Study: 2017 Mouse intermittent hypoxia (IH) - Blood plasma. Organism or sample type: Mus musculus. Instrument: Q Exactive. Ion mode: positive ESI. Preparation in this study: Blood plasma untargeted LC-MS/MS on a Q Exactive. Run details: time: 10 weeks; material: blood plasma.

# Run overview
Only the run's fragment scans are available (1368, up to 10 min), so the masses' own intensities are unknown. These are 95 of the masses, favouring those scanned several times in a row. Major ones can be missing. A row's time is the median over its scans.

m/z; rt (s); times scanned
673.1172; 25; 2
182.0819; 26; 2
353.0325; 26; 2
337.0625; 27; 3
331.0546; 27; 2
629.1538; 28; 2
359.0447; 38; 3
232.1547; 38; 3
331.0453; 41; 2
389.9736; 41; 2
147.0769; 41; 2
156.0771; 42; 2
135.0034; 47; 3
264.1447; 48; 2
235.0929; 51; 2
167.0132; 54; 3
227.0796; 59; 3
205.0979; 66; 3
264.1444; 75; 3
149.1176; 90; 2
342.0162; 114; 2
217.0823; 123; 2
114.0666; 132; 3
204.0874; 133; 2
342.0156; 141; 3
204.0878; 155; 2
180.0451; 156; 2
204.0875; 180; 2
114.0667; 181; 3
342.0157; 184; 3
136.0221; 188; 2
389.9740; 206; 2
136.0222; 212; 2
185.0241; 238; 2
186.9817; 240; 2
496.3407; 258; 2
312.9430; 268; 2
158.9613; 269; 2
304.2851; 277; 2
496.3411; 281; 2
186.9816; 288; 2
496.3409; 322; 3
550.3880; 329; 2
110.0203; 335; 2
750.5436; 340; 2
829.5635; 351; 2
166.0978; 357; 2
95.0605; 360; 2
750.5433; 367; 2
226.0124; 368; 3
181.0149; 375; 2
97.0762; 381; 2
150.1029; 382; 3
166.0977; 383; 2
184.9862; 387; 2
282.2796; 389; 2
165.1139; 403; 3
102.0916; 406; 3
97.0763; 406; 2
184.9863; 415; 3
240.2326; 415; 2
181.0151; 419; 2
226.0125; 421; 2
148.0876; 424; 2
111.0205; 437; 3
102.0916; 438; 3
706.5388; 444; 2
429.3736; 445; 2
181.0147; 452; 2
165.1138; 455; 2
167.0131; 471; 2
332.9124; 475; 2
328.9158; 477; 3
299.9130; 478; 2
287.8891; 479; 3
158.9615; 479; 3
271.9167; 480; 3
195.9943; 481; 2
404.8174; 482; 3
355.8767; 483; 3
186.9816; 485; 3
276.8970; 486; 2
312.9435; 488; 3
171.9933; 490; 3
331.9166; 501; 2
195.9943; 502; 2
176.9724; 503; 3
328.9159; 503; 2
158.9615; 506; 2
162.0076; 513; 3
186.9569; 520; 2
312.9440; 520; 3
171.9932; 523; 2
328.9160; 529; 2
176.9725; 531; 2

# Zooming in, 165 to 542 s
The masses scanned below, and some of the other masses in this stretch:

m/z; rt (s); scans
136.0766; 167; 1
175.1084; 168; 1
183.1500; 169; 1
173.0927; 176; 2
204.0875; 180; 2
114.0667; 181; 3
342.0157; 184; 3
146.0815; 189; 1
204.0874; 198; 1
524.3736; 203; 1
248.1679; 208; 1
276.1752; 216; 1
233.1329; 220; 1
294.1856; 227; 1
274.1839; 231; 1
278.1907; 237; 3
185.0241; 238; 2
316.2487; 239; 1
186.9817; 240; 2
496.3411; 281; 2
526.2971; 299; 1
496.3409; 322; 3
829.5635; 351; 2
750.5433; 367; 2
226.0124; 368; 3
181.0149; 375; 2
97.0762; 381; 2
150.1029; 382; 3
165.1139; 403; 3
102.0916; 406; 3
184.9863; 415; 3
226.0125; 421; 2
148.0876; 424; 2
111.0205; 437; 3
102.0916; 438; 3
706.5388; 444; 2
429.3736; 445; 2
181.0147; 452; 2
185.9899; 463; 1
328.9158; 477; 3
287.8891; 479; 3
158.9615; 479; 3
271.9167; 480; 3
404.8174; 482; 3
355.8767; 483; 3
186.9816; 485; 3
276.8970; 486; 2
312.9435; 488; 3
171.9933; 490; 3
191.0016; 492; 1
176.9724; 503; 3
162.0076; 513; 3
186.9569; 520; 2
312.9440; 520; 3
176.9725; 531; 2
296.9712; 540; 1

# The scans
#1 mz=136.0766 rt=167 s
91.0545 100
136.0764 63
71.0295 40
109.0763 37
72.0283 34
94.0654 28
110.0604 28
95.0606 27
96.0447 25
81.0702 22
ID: Ion formula probably C8H10NO+.
Fragment ions:
- 136.0764: precursor
- 110.0604: C6H8NO+ loss of C2H2
- 96.0447: C5H6NO+ loss of C3H4
- 94.0654: C6H8N+ loss of C2H2O
- 91.0545: C7H7+ loss of CH3NO
- 81.0702: C6H9+ loss of C2HNO

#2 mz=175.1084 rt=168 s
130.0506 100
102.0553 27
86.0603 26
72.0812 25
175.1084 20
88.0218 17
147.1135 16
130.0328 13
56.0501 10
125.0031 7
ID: Ion formula C7H15N2O3+; adduct and structure open. Class: Carboxylic acids and derivatives.
Fragment ions:
- 175.1084: precursor
- 147.1135: C6H15N2O2+ loss of CO
- 130.0506: C5H8NO3+ loss of C2H7N
- 102.0553: C4H8NO2+ loss of C3H7NO
- 86.0603: C4H8NO+ loss of C3H7NO2
- 72.0812: C4H10N+
- 56.0501: C3H6N+

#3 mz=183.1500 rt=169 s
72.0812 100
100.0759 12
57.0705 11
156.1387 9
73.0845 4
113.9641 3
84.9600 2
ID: Ion formula C10H19N2O+; adduct and structure open.
Fragment ions:
- 156.1387: C9H18NO+ loss of HCN
- 100.0759: C5H10NO+ loss of C5H9N
- 72.0812: C4H10N+
- 57.0705: C4H9+

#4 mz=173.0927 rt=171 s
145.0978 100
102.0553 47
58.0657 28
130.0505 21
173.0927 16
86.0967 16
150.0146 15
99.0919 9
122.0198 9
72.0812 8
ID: Ion formula probably C7H13N2O3+. Class: Carboxylic acids and derivatives.
Fragment ions:
- 173.0927: precursor
- 145.0978: C6H13N2O2+ loss of CO
- 130.0505: C5H8NO3+ loss of C2H5N
- 102.0553: C4H8NO2+ loss of C3H5NO
- 99.0919: C5H11N2+ loss of C2H2O3
- 86.0967: C5H12N+ loss of C2HNO3
- 72.0812: C4H10N+
- 58.0657: C3H8N+

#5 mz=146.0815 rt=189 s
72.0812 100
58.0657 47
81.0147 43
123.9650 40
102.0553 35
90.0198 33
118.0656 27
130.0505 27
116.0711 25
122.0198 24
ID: C6H12NO3+; most likely C6H11NO3 as [M+H]+. No structure assigned. Class: Carboxylic acids and derivatives.
Structure candidates for C6H11NO3 [M+H]+, most likely first:
- N-Isobutyrylglycine, CC(C)C(=O)NCC(=O)O, p=6%
- N-butyrylglycine, CCCC(=O)NCC(=O)O, p=4%
- 2-acetamidobutanoic acid, CCC(NC(C)=O)C(=O)O, p=3%
- none of these, p=87%
Fragment ions:
- 130.0505: C5H8NO3+ loss of CH4
- 116.0711: C5H10NO2+ loss of CH2O
- 102.0553: C4H8NO2+ loss of C2H4O
- 90.0198: C2H4NO3+ loss of C4H8
- 72.0812: C4H10N+ loss of C2H2O3
- 58.0657: C3H8N+ loss of C3H4O3

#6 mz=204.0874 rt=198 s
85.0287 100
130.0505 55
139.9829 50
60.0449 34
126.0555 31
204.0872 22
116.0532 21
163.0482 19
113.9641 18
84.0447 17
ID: Ion formula C8H14NO5+; adduct and structure open.
Structure candidates for C8H15NO6 [M+H-H2O]+, most likely first:
- N-Acetyl-glucopyranosylamine, CC(=O)NC1OC(CO)C(O)C(O)C1O, p=11%
- none of these, p=89%
Fragment ions:
- 204.0872: precursor
- 130.0505: C5H8NO3+ loss of C3H6O2
- 126.0555: C6H8NO2+ loss of C2H6O3
- 85.0287: C4H5O2+
- 84.0447: C4H6NO+
- 60.0449: C2H6NO+

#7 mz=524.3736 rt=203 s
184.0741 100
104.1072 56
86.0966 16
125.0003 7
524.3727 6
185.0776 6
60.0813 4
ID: [M+H]+ of LPC 18:0, C26H54NO7P (rule-based lipid annotation).
Fragment ions:
- 524.3727: precursor
- 184.0741: C5H15NO4P+
- 125.0003: C2H6O4P+
- 104.1072: C5H14NO+
- 86.0966: C5H12N+
- 60.0813: C3H10N+

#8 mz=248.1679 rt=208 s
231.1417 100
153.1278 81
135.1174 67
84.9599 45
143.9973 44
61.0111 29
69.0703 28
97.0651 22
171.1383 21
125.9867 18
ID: Ion formula C12H26NO2S+; adduct and structure open.
Fragment ions:
- 231.1417: C12H23O2S+ loss of NH3
- 171.1383: C10H19O2+ loss of C2H7NS
- 153.1278: C10H17O+
- 135.1174: C10H15+
- 97.0651: C6H9O+
- 69.0703: C5H9+
- 61.0111: C2H5S+

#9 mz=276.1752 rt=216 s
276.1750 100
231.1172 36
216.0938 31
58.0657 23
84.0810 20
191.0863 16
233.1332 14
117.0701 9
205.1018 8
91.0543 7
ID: C20H22N+; most likely C20H21N as [M+H]+. No structure assigned. Class: Dibenzocycloheptenes.
Structure candidates for C20H21N [M+H]+, most likely first:
- cyclobenzaprine, CN(C)CCC=C1c2ccccc2C=Cc2ccccc21, p=46%
- CN(C)CCC=C1C=c2ccccc2=Cc2ccccc21, p=6%
- none of these, p=48%
Fragment ions:
- 276.1750: precursor
- 233.1332: C18H17+ loss of C2H5N
- 231.1172: C18H15+ loss of C2H7N
- 216.0938: C17H12+•
- 205.1018: C16H13+ loss of C4H9N
- 191.0863: C15H11+ loss of C5H11N
- 117.0701: C9H9+
- 91.0543: C7H7+
- 84.0810: C5H10N+
- 58.0657: C3H8N+

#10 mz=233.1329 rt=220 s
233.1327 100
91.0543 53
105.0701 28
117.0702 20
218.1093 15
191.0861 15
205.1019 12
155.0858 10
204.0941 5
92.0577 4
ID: Ion formula C18H17+; adduct and structure open.
Fragment ions:
- 233.1327: precursor
- 218.1093: C17H14+•
- 205.1019: C16H13+ loss of C2H4
- 204.0941: C16H12+•
- 191.0861: C15H11+ loss of C3H6
- 155.0858: C12H11+ loss of C6H6
- 117.0702: C9H9+
- 105.0701: C8H9+
- 91.0543: C7H7+

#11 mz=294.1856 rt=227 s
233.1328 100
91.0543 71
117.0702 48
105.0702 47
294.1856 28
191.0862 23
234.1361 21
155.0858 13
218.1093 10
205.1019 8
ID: Ion formula C20H24NO+; adduct and structure open. Class: Dibenzocycloheptenes.
Fragment ions:
- 294.1856: precursor
- 233.1328: C18H17+ loss of C2H7NO
- 205.1019: C16H13+ loss of C4H11NO
- 191.0862: C15H11+
- 155.0858: C12H11+
- 117.0702: C9H9+
- 105.0702: C8H9+
- 91.0543: C7H7+

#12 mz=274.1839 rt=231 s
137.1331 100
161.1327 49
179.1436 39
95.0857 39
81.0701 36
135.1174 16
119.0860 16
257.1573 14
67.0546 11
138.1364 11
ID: Ion formula C14H28NO2S+; adduct and structure open.
Fragment ions:
- 257.1573: C14H25O2S+ loss of NH3
- 179.1436: C12H19O+
- 161.1327: C12H17+
- 137.1331: C10H17+
- 135.1174: C10H15+
- 119.0860: C9H11+
- 95.0857: C7H11+
- 81.0701: C6H9+
- 67.0546: C5H7+

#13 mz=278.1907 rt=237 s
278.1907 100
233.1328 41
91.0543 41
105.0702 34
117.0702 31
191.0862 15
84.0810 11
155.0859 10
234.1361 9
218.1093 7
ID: [M+H]+, C20H23N, c12ccccc1C(=CCCN(C)C)c1ccccc1CC2, Amitriptyline [level 2]. Class: Benzenoids > Dibenzocycloheptenes.
Fragment ions:
- 278.1907: precursor
- 233.1328: C18H17+ loss of C2H7N
- 218.1093: C17H14+•
- 191.0862: C15H11+ loss of C5H13N
- 155.0859: C12H11+
- 117.0702: C9H9+
- 105.0702: C8H9+
- 91.0543: C7H7+ benzyl/tropylium
- 84.0810: C5H10N+

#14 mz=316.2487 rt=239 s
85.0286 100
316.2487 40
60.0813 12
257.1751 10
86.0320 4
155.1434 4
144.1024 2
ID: C17H33NO4, seen as [M+H]+: CAR 10:0. (acylcarnitine).
Fragment ions:
- 316.2487: precursor
- 257.1751: C14H25O4+ loss of C3H9N
- 155.1434: C10H19O+
- 144.1024: C7H14NO2+
- 85.0286: C4H5O2+
- 60.0813: C3H10N+

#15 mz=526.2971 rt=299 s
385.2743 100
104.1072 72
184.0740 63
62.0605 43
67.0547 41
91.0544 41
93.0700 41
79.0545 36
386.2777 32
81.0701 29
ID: Ion formula probably C27H45NO7P+. This scan alone may not settle the call.
Fragment ions:
- 385.2743: C25H37O3+
- 184.0740: C5H15NO4P+
- 104.1072: C5H14NO+
- 93.0700: C7H9+
- 91.0544: C7H7+
- 81.0701: C6H9+
- 79.0545: C6H7+
- 67.0547: C5H7+
- 62.0605: C2H8NO+

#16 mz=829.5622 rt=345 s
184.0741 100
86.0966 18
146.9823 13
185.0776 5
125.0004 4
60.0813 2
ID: Ion formula probably C46H80NNaO8P+. The selected precursor is its M+1 isotope peak.

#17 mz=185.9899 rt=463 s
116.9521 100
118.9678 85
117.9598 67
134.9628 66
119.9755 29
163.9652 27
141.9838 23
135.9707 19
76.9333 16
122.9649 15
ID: Likely inorganic or metal-containing ion.

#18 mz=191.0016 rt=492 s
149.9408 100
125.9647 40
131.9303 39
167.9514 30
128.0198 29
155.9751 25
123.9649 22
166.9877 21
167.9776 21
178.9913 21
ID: Likely inorganic or metal-containing ion.

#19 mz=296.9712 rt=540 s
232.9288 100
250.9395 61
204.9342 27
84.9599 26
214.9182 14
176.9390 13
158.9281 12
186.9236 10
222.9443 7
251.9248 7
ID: Likely inorganic or metal-containing ion.

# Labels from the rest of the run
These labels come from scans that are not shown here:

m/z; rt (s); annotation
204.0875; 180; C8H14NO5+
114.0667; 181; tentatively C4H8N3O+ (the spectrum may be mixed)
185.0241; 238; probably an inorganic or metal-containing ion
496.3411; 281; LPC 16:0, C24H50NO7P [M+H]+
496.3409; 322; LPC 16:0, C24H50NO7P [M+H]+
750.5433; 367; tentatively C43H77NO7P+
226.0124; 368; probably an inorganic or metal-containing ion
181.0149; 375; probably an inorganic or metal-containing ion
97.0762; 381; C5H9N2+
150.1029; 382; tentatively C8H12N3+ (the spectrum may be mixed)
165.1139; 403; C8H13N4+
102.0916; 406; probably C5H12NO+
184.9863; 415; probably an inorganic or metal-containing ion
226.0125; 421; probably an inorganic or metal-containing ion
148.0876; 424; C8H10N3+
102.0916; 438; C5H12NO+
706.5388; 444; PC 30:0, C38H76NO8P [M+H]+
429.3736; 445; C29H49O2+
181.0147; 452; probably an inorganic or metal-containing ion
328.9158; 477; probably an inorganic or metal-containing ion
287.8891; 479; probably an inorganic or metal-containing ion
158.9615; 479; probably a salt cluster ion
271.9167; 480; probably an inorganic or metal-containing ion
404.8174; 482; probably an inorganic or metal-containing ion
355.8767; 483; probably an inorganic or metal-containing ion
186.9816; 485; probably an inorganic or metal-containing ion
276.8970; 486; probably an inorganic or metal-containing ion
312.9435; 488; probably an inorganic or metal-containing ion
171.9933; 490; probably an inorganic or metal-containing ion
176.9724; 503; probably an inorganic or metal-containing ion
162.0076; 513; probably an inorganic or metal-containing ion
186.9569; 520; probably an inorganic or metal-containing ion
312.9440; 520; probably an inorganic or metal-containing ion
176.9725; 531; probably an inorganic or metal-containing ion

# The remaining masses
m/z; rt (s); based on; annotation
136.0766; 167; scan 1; tentatively C8H10NO+
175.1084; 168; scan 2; C7H15N2O3+
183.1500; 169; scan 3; C10H19N2O+
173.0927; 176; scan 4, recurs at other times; tentatively C7H13N2O3+ (perhaps background, or a peak's tail)
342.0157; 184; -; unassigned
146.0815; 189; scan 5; probably C6H11NO3 [M+H]+
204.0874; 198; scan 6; C8H14NO5+
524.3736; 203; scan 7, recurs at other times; LPC 18:0, C26H54NO7P [M+H]+ (perhaps background, or a peak's tail)
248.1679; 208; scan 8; C12H26NO2S+
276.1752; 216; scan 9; probably C20H21N [M+H]+
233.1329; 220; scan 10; C18H17+
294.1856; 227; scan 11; C20H24NO+
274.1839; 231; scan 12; C14H28NO2S+
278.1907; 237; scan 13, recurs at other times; putatively Amitriptyline, C20H23N [M+H]+ (perhaps background, or a peak's tail)
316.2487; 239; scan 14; putatively CAR 10:0, C17H33NO4 [M+H]+
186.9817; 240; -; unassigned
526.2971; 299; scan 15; tentatively C27H45NO7P+
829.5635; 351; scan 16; perhaps an isotope peak of C46H80NNaO8P+
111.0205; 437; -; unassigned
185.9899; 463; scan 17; probably an inorganic or metal-containing ion
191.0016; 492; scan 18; probably an inorganic or metal-containing ion
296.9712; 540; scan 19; probably an inorganic or metal-containing ion